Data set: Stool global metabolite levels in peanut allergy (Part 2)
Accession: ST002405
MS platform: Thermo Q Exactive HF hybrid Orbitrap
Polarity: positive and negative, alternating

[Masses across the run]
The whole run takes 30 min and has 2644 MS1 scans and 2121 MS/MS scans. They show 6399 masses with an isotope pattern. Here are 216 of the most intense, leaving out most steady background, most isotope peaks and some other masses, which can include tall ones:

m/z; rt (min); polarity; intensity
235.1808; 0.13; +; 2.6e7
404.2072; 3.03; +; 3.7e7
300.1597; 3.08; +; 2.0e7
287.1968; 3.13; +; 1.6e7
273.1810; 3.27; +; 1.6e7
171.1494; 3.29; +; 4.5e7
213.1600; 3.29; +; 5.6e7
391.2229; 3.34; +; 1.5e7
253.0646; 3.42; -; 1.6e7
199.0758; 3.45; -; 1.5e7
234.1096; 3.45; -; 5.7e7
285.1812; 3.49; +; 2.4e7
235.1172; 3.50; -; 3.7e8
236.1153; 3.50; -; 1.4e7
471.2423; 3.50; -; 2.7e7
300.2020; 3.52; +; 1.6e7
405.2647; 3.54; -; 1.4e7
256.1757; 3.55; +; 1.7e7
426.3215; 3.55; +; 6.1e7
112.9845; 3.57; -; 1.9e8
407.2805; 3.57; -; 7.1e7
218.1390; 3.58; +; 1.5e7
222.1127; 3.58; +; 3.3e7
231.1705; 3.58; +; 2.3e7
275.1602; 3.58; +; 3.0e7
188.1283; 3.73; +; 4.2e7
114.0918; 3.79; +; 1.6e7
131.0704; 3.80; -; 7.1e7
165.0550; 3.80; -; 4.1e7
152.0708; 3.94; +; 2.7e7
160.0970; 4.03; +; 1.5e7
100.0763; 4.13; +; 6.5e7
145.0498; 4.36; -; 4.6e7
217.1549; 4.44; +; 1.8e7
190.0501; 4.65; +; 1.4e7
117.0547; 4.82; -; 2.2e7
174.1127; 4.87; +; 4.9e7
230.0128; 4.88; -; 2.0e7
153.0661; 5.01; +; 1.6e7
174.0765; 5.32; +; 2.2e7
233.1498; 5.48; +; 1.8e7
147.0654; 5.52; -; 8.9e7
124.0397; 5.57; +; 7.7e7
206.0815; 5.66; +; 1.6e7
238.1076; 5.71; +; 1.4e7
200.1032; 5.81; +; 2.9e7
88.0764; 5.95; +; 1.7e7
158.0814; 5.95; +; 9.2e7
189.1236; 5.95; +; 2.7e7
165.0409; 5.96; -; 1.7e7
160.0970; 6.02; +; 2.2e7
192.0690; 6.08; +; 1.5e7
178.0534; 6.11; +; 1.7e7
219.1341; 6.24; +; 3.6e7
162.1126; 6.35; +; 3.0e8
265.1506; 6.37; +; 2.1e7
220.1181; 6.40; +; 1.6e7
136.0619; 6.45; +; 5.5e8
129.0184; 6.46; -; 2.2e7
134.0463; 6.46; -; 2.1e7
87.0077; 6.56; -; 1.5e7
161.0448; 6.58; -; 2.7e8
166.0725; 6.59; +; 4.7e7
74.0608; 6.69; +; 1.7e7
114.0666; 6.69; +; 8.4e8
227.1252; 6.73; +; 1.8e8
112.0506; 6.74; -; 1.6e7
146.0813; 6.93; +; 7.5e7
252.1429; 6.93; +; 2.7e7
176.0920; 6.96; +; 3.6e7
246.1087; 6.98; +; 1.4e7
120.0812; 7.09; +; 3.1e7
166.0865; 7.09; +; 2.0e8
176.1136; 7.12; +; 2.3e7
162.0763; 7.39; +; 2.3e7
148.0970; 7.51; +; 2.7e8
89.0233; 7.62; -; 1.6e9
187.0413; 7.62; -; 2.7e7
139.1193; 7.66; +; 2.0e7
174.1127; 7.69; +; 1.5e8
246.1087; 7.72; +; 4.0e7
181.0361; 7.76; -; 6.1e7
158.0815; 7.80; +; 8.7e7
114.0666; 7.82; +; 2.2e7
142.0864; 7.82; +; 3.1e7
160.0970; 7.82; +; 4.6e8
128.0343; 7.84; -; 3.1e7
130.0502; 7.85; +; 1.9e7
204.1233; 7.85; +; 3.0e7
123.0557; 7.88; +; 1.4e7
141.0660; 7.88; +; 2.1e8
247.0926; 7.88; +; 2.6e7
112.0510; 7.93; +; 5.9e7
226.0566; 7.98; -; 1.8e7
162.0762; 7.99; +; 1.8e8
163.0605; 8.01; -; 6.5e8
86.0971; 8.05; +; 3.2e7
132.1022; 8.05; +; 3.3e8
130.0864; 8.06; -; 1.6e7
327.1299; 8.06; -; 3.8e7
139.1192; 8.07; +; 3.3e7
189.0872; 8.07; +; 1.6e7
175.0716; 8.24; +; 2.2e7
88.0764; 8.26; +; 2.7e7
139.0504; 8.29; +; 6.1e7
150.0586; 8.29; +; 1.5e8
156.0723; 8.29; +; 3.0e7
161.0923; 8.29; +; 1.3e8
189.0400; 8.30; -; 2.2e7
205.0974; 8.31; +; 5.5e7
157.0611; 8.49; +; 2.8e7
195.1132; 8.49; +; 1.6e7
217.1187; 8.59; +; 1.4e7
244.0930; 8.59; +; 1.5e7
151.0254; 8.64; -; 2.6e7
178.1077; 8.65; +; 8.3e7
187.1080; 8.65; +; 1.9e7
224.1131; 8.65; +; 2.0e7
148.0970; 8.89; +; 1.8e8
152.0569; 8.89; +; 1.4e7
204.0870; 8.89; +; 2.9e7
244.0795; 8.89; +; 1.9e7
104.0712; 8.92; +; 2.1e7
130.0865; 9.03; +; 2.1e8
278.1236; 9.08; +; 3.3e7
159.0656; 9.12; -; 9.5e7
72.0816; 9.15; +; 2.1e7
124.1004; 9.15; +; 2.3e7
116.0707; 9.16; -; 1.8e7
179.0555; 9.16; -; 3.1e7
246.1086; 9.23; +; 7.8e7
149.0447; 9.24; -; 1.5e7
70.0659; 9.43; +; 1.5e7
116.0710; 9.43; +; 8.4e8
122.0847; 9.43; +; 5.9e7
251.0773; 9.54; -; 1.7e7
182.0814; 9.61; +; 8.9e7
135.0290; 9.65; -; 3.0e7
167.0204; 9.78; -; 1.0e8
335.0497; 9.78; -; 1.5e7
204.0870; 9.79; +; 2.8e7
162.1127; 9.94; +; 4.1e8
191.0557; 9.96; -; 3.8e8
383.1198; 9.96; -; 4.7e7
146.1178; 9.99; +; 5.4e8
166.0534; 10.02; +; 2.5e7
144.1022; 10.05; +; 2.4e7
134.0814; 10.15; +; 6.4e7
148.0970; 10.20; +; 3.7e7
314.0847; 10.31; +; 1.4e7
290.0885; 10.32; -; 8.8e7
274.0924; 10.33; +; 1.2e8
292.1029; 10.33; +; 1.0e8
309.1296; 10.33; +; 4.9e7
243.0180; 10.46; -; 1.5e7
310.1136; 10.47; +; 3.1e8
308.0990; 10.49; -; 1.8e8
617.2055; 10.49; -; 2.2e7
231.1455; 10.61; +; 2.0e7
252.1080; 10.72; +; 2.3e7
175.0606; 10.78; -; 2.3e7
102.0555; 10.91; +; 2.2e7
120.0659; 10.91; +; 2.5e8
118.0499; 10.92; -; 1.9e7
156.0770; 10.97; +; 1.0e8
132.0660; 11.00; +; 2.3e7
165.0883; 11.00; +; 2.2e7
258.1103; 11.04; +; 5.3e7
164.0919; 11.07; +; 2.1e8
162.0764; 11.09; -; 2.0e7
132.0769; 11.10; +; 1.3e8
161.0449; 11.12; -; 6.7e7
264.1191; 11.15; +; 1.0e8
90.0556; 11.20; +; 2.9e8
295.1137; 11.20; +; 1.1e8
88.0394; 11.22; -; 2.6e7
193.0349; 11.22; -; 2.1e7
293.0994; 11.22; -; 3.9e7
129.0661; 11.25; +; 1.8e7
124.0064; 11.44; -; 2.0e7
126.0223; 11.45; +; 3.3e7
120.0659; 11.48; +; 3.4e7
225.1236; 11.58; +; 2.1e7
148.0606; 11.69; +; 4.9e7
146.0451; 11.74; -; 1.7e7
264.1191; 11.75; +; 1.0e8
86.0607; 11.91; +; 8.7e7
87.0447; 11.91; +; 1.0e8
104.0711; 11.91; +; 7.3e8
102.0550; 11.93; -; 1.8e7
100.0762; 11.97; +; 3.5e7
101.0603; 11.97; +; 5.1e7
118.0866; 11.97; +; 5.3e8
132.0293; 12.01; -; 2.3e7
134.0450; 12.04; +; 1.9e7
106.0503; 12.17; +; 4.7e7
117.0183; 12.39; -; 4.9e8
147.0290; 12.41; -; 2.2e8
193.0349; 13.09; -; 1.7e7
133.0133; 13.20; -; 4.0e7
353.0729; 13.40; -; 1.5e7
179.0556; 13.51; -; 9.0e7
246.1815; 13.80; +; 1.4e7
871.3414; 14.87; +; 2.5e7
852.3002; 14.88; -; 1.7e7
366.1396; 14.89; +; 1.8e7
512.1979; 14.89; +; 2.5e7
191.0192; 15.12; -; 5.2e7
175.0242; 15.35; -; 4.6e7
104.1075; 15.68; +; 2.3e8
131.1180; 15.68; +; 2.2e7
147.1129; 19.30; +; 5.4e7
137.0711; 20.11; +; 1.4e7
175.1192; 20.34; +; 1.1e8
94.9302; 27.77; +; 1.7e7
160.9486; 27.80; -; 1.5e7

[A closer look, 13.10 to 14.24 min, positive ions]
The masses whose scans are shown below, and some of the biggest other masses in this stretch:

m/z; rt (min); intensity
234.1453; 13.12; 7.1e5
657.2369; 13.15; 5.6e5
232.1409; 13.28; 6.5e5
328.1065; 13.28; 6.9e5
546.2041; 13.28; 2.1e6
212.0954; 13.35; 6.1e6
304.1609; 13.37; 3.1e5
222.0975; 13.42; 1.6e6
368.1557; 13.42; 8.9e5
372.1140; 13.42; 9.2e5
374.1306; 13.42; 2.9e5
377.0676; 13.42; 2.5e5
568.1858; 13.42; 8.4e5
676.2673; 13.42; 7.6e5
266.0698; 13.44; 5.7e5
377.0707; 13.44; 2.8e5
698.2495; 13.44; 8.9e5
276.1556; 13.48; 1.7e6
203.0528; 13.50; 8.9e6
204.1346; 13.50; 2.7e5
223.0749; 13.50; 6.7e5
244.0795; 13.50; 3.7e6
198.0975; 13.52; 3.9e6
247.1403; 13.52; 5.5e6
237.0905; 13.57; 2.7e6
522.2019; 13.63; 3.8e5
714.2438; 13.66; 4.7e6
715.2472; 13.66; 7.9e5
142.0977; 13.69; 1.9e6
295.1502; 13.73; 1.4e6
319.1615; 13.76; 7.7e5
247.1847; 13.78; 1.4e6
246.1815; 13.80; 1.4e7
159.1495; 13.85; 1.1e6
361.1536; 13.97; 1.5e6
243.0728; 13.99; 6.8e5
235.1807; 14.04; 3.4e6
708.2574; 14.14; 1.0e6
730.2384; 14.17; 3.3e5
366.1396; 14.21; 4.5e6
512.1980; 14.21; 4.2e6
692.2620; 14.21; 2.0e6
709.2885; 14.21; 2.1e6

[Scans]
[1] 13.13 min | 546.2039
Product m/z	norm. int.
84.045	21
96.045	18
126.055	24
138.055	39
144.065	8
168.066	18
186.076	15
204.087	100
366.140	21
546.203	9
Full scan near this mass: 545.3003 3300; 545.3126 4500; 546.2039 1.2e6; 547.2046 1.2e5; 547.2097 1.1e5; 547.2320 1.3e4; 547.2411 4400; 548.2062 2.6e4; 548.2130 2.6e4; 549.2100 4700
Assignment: [M+H]+ of C20H35NO16; a weak lead is beta-Galp-(1->4)-Glcp-(1->3)-GalpNAc, CC(=O)NC1C(O)OC(CO)C(O)C1OC1OC(CO)C(OC2OC(CO)C(O)C(O)C2O)C(O)C1O or something close to it. Class: Organooxygen compounds.
Peak formulas, by exact mass:
546.203: C20H36NO16+ precursor
366.140: C14H24NO10+
204.087: C8H14NO5+
186.076: C8H12NO4+
168.066: C8H10NO3+
144.065: C6H10NO3+
138.055: C7H8NO2+
126.055: C6H8NO2+
96.045: C5H6NO+
84.045: C4H6NO+

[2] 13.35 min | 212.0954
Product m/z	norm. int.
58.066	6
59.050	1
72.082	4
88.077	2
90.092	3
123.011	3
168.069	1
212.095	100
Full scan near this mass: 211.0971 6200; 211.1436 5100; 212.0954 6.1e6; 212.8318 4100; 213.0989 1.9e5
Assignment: Ion formula C7H18NO4S+; adduct and structure open.
Peak formulas, by exact mass:
212.095: C7H18NO4S+ precursor
168.069: C5H14NO3S+ (C2H4O lost)
123.011: C3H7O3S+ (C4H11NO lost)
90.092: C4H12NO+
88.077: C4H10NO+
72.082: C4H10N+
59.050: C3H7O+
58.066: C3H8N+

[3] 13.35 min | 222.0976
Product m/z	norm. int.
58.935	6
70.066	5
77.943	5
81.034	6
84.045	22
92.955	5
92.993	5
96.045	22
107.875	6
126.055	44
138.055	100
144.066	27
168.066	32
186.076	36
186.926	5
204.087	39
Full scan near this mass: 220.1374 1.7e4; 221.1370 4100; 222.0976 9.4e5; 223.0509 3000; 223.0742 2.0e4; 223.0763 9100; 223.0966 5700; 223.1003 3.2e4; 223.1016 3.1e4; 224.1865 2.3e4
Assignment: [M+H]+ of C8H15NO6; probably N-acetylglucosamine, CC(=O)NC1C(O)OC(CO)C(O)C1O or a near isomer.
Peak formulas, by exact mass:
204.087: C8H14NO5+ (H2O lost)
186.076: C8H12NO4+ (2 H2O lost)
168.066: C8H10NO3+ (3 H2O lost)
144.066: C6H10NO3+ (C2H6O3 lost)
138.055: C7H8NO2+
126.055: C6H8NO2+
96.045: C5H6NO+
84.045: C4H6NO+
81.034: C5H5O+
70.066: C4H8N+

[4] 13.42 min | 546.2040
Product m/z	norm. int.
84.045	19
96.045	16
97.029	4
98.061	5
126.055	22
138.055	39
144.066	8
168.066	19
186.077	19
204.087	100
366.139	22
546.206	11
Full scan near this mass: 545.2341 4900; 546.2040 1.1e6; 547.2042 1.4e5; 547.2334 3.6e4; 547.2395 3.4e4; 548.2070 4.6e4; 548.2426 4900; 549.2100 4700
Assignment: [M+H]+ of C20H35NO16; a weak lead is beta-Galp-(1->4)-Glcp-(1->3)-GalpNAc, CC(=O)NC1C(O)OC(CO)C(O)C1OC1OC(CO)C(OC2OC(CO)C(O)C(O)C2O)C(O)C1O or something close to it. Class: Organooxygen compounds.
Peak formulas, by exact mass:
546.206: C20H36NO16+ precursor
366.139: C14H24NO10+
204.087: C8H14NO5+
186.077: C8H12NO4+
168.066: C8H10NO3+
144.066: C6H10NO3+
138.055: C7H8NO2+
126.055: C6H8NO2+
98.061: C5H8NO+
97.029: C5H5O2+
96.045: C5H6NO+
84.045: C4H6NO+

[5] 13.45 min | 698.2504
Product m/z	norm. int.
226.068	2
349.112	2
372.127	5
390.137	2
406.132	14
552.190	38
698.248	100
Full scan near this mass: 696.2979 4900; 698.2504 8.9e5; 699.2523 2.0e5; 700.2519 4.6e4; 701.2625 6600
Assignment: Ion C26H45NNaO19+, likely [M+Na]+ of C26H45NO19; structure open.
Candidates for C26H45NO19 [M+Na]+, with the chance of each:
0.10 CC(=O)NC(C=O)C(OC1OC(CO)C(O)C(O)C1OC1OC(C)C(O)C(O)C1O)C(OC1OC(C)C(O)C(O)C1O)C(O)CO
0.06 Glycan Le-b Tetra, CC(=O)NC1C(O)OC(CO)C(OC2OC(C)C(O)C(O)C2O)C1OC1OC(CO)C(O)C(O)C1OC1OC(C)C(O)C(O)C1O
0.05 Glycan Le-Y Tetra, CC(=O)NC1C(O)OC(CO)C(OC2OC(CO)C(O)C(O)C2OC2OC(C)C(O)C(O)C2O)C1OC1OC(C)C(O)C(O)C1O
0.05 CC(=O)NC1C(O)OC(CO)C(OC2OC(C)C(O)C(O)C2O)C1OC1OC(CO)C(O)C(OC2OC(C)C(O)C(O)C2O)C1O
0.74 other
Peak formulas, by exact mass:
698.248: C26H45NNaO19+ precursor
552.190: C20H35NNaO15+
406.132: C14H25NNaO11+
390.137: C14H25NNaO10+
372.127: C14H23NNaO9+
226.068: C8H13NNaO5+

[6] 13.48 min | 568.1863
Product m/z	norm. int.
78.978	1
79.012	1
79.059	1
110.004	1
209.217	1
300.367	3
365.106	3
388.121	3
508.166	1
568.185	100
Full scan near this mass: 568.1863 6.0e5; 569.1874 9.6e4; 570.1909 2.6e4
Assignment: Ion formula C20H35NNaO16+; adduct and structure open.
Candidates for C20H35NO16 [M+Na]+, with the chance of each:
0.16 CC(=O)NC1C(OC2C(CO)OC(OC3OC(CO)C(O)C(O)C3O)C(O)C2O)OC(CO)C(O)C1O
0.09 Glycan Lacto-N-triaose, CC(=O)NC1C(OC2C(O)C(CO)OC(OC3C(CO)OC(O)C(O)C3O)C2O)OC(CO)C(O)C1O
0.04 CC(=O)NC1C(OC2C(O)C(CO)OC(OC3C(O)OC(CO)C(O)C3O)C2O)OC(CO)C(O)C1O
0.04 beta-GlcpNAc-(1->6)-Galp-(1->4)-Glcp, CC(=O)NC1C(OCC2OC(OC3C(CO)OC(O)C(O)C3O)C(O)C(O)C2O)OC(CO)C(O)C1O
0.04 alpha-GlcpNAc-(1->3)-[alpha-Glcp-(1->2)]-Galp, CC(=O)NC1C(OC2C(O)C(CO)OC(O)C2OC2OC(CO)C(O)C(O)C2O)OC(CO)C(O)C1O
0.63 other
Peak formulas, by exact mass:
568.185: C20H35NNaO16+ precursor
508.166: C18H31NNaO14+ (C2H4O2 lost)
388.121: C14H23NNaO10+
365.106: C12H22NaO11+

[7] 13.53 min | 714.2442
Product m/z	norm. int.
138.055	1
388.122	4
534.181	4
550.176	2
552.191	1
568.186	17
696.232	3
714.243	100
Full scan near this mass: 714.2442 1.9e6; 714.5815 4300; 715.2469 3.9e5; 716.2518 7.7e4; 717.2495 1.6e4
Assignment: [M+Na]+ of C26H45NO20; a weak lead is alpha-Galp-(1->3)-Galp-(1->4)-[alpha-Fucp-(1->3)]-GlcpNAc, CC(=O)NC1C(O)OC(CO)C(OC2OC(CO)C(O)C(OC3OC(CO)C(O)C(O)C3O)C2O)C1OC1OC(C)C(O)C(O)C1O or something close to it. Class: Organooxygen compounds.
Peak formulas, by exact mass:
714.243: C26H45NNaO20+ precursor
696.232: C26H43NNaO19+ (H2O lost)
568.186: C20H35NNaO16+
552.191: C20H35NNaO15+
550.176: C20H33NNaO15+
534.181: C20H33NNaO14+
388.122: C14H23NNaO10+
138.055: C7H8NO2+

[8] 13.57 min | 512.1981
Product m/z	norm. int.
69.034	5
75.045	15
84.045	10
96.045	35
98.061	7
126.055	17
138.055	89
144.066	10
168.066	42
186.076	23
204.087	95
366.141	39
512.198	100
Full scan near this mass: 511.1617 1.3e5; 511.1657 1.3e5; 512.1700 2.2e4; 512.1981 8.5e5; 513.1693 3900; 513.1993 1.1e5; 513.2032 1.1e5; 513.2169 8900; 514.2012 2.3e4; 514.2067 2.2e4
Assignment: Ion formula C20H34NO14+; adduct and structure open.
Peak formulas, by exact mass:
512.198: C20H34NO14+ precursor
366.141: C14H24NO10+
204.087: C8H14NO5+
186.076: C8H12NO4+
168.066: C8H10NO3+
144.066: C6H10NO3+
138.055: C7H8NO2+
126.055: C6H8NO2+
98.061: C5H8NO+
96.045: C5H6NO+
84.045: C4H6NO+
75.045: C3H7O2+
69.034: C4H5O+

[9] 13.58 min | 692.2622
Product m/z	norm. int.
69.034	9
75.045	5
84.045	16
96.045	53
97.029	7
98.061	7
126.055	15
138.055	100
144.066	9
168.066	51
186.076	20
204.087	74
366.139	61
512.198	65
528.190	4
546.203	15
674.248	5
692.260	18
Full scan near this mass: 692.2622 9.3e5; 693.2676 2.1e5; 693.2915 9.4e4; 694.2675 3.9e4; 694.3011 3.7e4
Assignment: Ion formula C26H46NO20+; adduct and structure open.
Peak formulas, by exact mass:
692.260: C26H46NO20+ precursor
674.248: C26H44NO19+ (H2O lost)
546.203: C20H36NO16+
512.198: C20H34NO14+
366.139: C14H24NO10+
204.087: C8H14NO5+
186.076: C8H12NO4+
168.066: C8H10NO3+
144.066: C6H10NO3+
138.055: C7H8NO2+
126.055: C6H8NO2+
98.061: C5H8NO+
97.029: C5H5O2+
96.045: C5H6NO+
84.045: C4H6NO+
75.045: C3H7O2+
69.034: C4H5O+

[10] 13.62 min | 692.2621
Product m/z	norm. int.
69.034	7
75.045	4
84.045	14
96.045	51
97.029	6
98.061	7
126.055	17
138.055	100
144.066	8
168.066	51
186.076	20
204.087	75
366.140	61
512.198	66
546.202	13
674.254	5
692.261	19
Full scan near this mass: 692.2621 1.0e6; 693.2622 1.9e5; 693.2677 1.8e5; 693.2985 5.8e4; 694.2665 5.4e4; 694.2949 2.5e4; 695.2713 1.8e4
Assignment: [M+H]+ of C26H45NO20; a weak lead is alpha-Galp-(1->4)-[alpha-Fucp-(1->2)]-Galp-(1->4)-GlcpNAc, CC(=O)NC1C(O)OC(CO)C(OC2OC(CO)C(OC3OC(CO)C(O)C(O)C3O)C(O)C2OC2OC(C)C(O)C(O)C2O)C1O or something close to it.
Peak formulas, by exact mass:
692.261: C26H46NO20+ precursor
674.254: C26H44NO19+ (H2O lost)
546.202: C20H36NO16+
512.198: C20H34NO14+
366.140: C14H24NO10+
204.087: C8H14NO5+
186.076: C8H12NO4+
168.066: C8H10NO3+
144.066: C6H10NO3+
138.055: C7H8NO2+
126.055: C6H8NO2+
98.061: C5H8NO+
97.029: C5H5O2+
96.045: C5H6NO+
84.045: C4H6NO+
75.045: C3H7O2+
69.034: C4H5O+

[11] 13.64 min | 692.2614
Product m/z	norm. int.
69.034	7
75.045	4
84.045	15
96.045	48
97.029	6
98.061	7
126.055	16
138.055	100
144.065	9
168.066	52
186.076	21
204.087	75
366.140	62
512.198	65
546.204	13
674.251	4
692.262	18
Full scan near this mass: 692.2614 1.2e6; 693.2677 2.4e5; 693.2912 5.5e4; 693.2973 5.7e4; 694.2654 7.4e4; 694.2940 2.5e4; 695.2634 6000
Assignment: [M+H]+ of C26H45NO20; a weak lead is alpha-Galp-(1->4)-[alpha-Fucp-(1->2)]-Galp-(1->4)-GlcpNAc, CC(=O)NC1C(O)OC(CO)C(OC2OC(CO)C(OC3OC(CO)C(O)C(O)C3O)C(O)C2OC2OC(C)C(O)C(O)C2O)C1O or something close to it.
Peak formulas, by exact mass:
692.262: C26H46NO20+ precursor
674.251: C26H44NO19+ (H2O lost)
546.204: C20H36NO16+
512.198: C20H34NO14+
366.140: C14H24NO10+
204.087: C8H14NO5+
186.076: C8H12NO4+
168.066: C8H10NO3+
144.065: C6H10NO3+
138.055: C7H8NO2+
126.055: C6H8NO2+
98.061: C5H8NO+
97.029: C5H5O2+
96.045: C5H6NO+
84.045: C4H6NO+
75.045: C3H7O2+
69.034: C4H5O+

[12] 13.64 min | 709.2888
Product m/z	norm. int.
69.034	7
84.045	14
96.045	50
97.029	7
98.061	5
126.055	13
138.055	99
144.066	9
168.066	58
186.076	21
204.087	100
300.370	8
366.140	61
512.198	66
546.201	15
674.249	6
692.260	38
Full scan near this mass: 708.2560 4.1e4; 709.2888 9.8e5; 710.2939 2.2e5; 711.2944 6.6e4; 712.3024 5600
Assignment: Appears at about the same time as scan 10, and together they fit one molecule, C26H45NO20, as [M+H]+ there and [M+NH4]+ here. The ion is then C26H49N2O20+.
Peak formulas, by exact mass:
692.260: C26H46NO20+ (NH3 lost)
674.249: C26H44NO19+ (H2O + NH3 lost)
546.201: C20H36NO16+
512.198: C20H34NO14+
366.140: C14H24NO10+
204.087: C8H14NO5+
186.076: C8H12NO4+
168.066: C8H10NO3+
144.066: C6H10NO3+
138.055: C7H8NO2+
126.055: C6H8NO2+
98.061: C5H8NO+
97.029: C5H5O2+
96.045: C5H6NO+
84.045: C4H6NO+
69.034: C4H5O+

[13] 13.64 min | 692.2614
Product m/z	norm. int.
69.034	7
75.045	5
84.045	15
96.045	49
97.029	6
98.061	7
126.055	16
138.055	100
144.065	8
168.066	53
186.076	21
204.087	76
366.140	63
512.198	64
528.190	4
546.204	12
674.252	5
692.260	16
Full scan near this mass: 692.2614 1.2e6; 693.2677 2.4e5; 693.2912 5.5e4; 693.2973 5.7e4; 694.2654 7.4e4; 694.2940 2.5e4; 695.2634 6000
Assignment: [M+H]+ of C26H45NO20; a weak lead is alpha-Galp-(1->4)-[alpha-Fucp-(1->2)]-Galp-(1->4)-GlcpNAc, CC(=O)NC1C(O)OC(CO)C(OC2OC(CO)C(OC3OC(CO)C(O)C(O)C3O)C(O)C2OC2OC(C)C(O)C(O)C2O)C1O or something close to it.
Peak formulas, by exact mass:
692.260: C26H46NO20+ precursor
674.252: C26H44NO19+ (H2O lost)
546.204: C20H36NO16+
512.198: C20H34NO14+
366.140: C14H24NO10+
204.087: C8H14NO5+
186.076: C8H12NO4+
168.066: C8H10NO3+
144.065: C6H10NO3+
138.055: C7H8NO2+
126.055: C6H8NO2+
98.061: C5H8NO+
97.029: C5H5O2+
96.045: C5H6NO+
84.045: C4H6NO+
75.045: C3H7O2+
69.034: C4H5O+

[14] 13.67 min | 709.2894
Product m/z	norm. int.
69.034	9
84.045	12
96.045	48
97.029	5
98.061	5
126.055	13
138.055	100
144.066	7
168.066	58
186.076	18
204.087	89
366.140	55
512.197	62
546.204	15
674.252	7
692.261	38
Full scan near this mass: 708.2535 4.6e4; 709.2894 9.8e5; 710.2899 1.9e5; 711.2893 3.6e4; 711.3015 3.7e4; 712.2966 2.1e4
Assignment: Appears at about the same time as scan 10, and together they fit one molecule, C26H45NO20, as [M+H]+ there and [M+NH4]+ here. The ion is then C26H49N2O20+.
Peak formulas, by exact mass:
692.261: C26H46NO20+ (NH3 lost)
674.252: C26H44NO19+ (H2O + NH3 lost)
546.204: C20H36NO16+
512.197: C20H34NO14+
366.140: C14H24NO10+
204.087: C8H14NO5+
186.076: C8H12NO4+
168.066: C8H10NO3+
144.066: C6H10NO3+
138.055: C7H8NO2+
126.055: C6H8NO2+
98.061: C5H8NO+
97.029: C5H5O2+
96.045: C5H6NO+
84.045: C4H6NO+
69.034: C4H5O+

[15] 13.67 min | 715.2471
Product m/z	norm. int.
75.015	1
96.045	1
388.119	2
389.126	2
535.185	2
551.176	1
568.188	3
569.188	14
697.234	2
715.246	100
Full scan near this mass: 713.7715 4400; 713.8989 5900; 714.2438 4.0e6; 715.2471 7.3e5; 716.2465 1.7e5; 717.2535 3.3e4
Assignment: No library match. No confident formula. Precursor loses H2O to 697.234, C6H10O4 to 569.188, C6H12O6 to 535.185.

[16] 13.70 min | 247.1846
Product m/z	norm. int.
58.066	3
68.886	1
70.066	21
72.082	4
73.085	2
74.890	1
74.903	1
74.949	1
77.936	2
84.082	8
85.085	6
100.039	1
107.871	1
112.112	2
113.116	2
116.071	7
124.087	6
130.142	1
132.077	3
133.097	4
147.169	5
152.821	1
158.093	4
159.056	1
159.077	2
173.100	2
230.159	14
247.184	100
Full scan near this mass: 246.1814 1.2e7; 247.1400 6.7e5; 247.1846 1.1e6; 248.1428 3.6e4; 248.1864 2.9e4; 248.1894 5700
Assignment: [M+H]+ of C11H23N3O3; best candidate, uncertain: N8-succinylspermidine, NCCCNCCCCNC(=O)CCC(=O)O. The selected precursor is its M+1 isotope peak.

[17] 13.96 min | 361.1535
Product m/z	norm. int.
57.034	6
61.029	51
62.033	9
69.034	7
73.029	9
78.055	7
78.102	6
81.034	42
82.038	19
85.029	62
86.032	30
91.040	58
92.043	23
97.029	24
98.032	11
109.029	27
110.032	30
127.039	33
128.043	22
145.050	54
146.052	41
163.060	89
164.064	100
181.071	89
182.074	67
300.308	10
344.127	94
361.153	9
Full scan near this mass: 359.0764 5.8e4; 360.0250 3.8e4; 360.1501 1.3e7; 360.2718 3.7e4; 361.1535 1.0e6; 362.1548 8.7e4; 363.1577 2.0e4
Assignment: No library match. No confident formula. Precursor loses NH3 to 344.127. By mass alone: 109.029 C6H5O2+, 97.029 C5H5O2+, 91.040 C3H7O3+, 85.029 C4H5O2+, 81.034 C5H5O+, 78.055 C2H8NO2+, 73.029 C3H5O2+, 69.034 C4H5O+, 61.029 C2H5O2+, 57.034 C3H5O+.

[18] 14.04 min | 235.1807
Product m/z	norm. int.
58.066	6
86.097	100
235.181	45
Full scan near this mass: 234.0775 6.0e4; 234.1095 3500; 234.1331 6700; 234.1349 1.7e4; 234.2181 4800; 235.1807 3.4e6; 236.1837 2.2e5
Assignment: Ion C14H23N2O+, likely [M+H]+ of C14H22N2O; structure open.
Peak formulas, by exact mass:
235.181: C14H23N2O+ precursor
86.097: C5H12N+
58.066: C3H8N+

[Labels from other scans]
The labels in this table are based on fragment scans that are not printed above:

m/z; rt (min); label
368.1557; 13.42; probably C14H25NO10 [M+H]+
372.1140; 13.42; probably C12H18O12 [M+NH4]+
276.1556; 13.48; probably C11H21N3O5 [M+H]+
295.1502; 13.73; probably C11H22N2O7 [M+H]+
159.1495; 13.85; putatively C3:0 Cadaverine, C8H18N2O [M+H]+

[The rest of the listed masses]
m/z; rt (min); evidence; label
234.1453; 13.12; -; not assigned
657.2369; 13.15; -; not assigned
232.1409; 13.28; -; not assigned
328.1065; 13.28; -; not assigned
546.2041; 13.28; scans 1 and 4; tentatively beta-Galp-(1->4)-Glcp-(1->3)-GalpNAc or an isomer, C20H35NO16 [M+H]+
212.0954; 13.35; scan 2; C7H18NO4S+
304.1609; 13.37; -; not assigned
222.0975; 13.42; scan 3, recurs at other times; likely N-acetylglucosamine or an isomer, C8H15NO6 [M+H]+ (perhaps background, or a peak's tail)
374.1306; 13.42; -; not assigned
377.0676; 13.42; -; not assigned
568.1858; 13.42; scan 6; C20H35NNaO16+
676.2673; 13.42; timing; probably [M+H]+ of the molecule that gives 698.2495 (C26H45NO19)
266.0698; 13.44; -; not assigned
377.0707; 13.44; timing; probably [M+Na]+ of the molecule that gives 372.1140 (C12H18O12)
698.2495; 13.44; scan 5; probably C26H45NO19 [M+Na]+
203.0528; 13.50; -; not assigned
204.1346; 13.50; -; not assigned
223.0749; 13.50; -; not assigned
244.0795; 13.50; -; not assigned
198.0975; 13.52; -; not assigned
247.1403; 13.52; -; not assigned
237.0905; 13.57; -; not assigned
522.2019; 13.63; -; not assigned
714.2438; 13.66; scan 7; tentatively alpha-Galp-(1->3)-Galp-(1->4)-[alpha-Fucp-(1->3)]-GlcpNAc or an isomer, C26H45NO20 [M+Na]+
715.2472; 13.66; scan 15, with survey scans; probably an isotope peak of 714.2438
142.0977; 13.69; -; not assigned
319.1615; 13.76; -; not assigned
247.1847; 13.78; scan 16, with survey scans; probably an isotope peak of 246.1815
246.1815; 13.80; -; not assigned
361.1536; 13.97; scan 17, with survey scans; probably an isotope peak of 360.1502
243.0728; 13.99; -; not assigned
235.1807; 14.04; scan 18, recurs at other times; probably C14H22N2O [M+H]+ (perhaps background, or a peak's tail)
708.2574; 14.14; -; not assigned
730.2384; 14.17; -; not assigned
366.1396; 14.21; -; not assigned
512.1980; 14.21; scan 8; C20H34NO14+
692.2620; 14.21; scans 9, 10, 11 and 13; tentatively alpha-Galp-(1->4)-[alpha-Fucp-(1->2)]-Galp-(1->4)-GlcpNAc or an isomer, C26H45NO20 [M+H]+
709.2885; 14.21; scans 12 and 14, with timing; probably [M+NH4]+ of the molecule that gives 692.2620 (C26H45NO20)

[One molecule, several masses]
- At 13.42 min, 2 masses probably come from one molecule, C12H18O12: 372.1140 [M+NH4]+ and 377.0707 [M+Na]+.
- At 13.44 min, 2 masses probably come from one molecule, C26H45NO19: 698.2495 [M+Na]+ and 676.2673 [M+H]+.
- At 14.21 min, 2 masses probably come from one molecule, tentatively alpha-Galp-(1->4)-[alpha-Fucp-(1->2)]-Galp-(1->4)-GlcpNAc or an isomer (C26H45NO20): 692.2620 [M+H]+ and 709.2885 [M+NH4]+.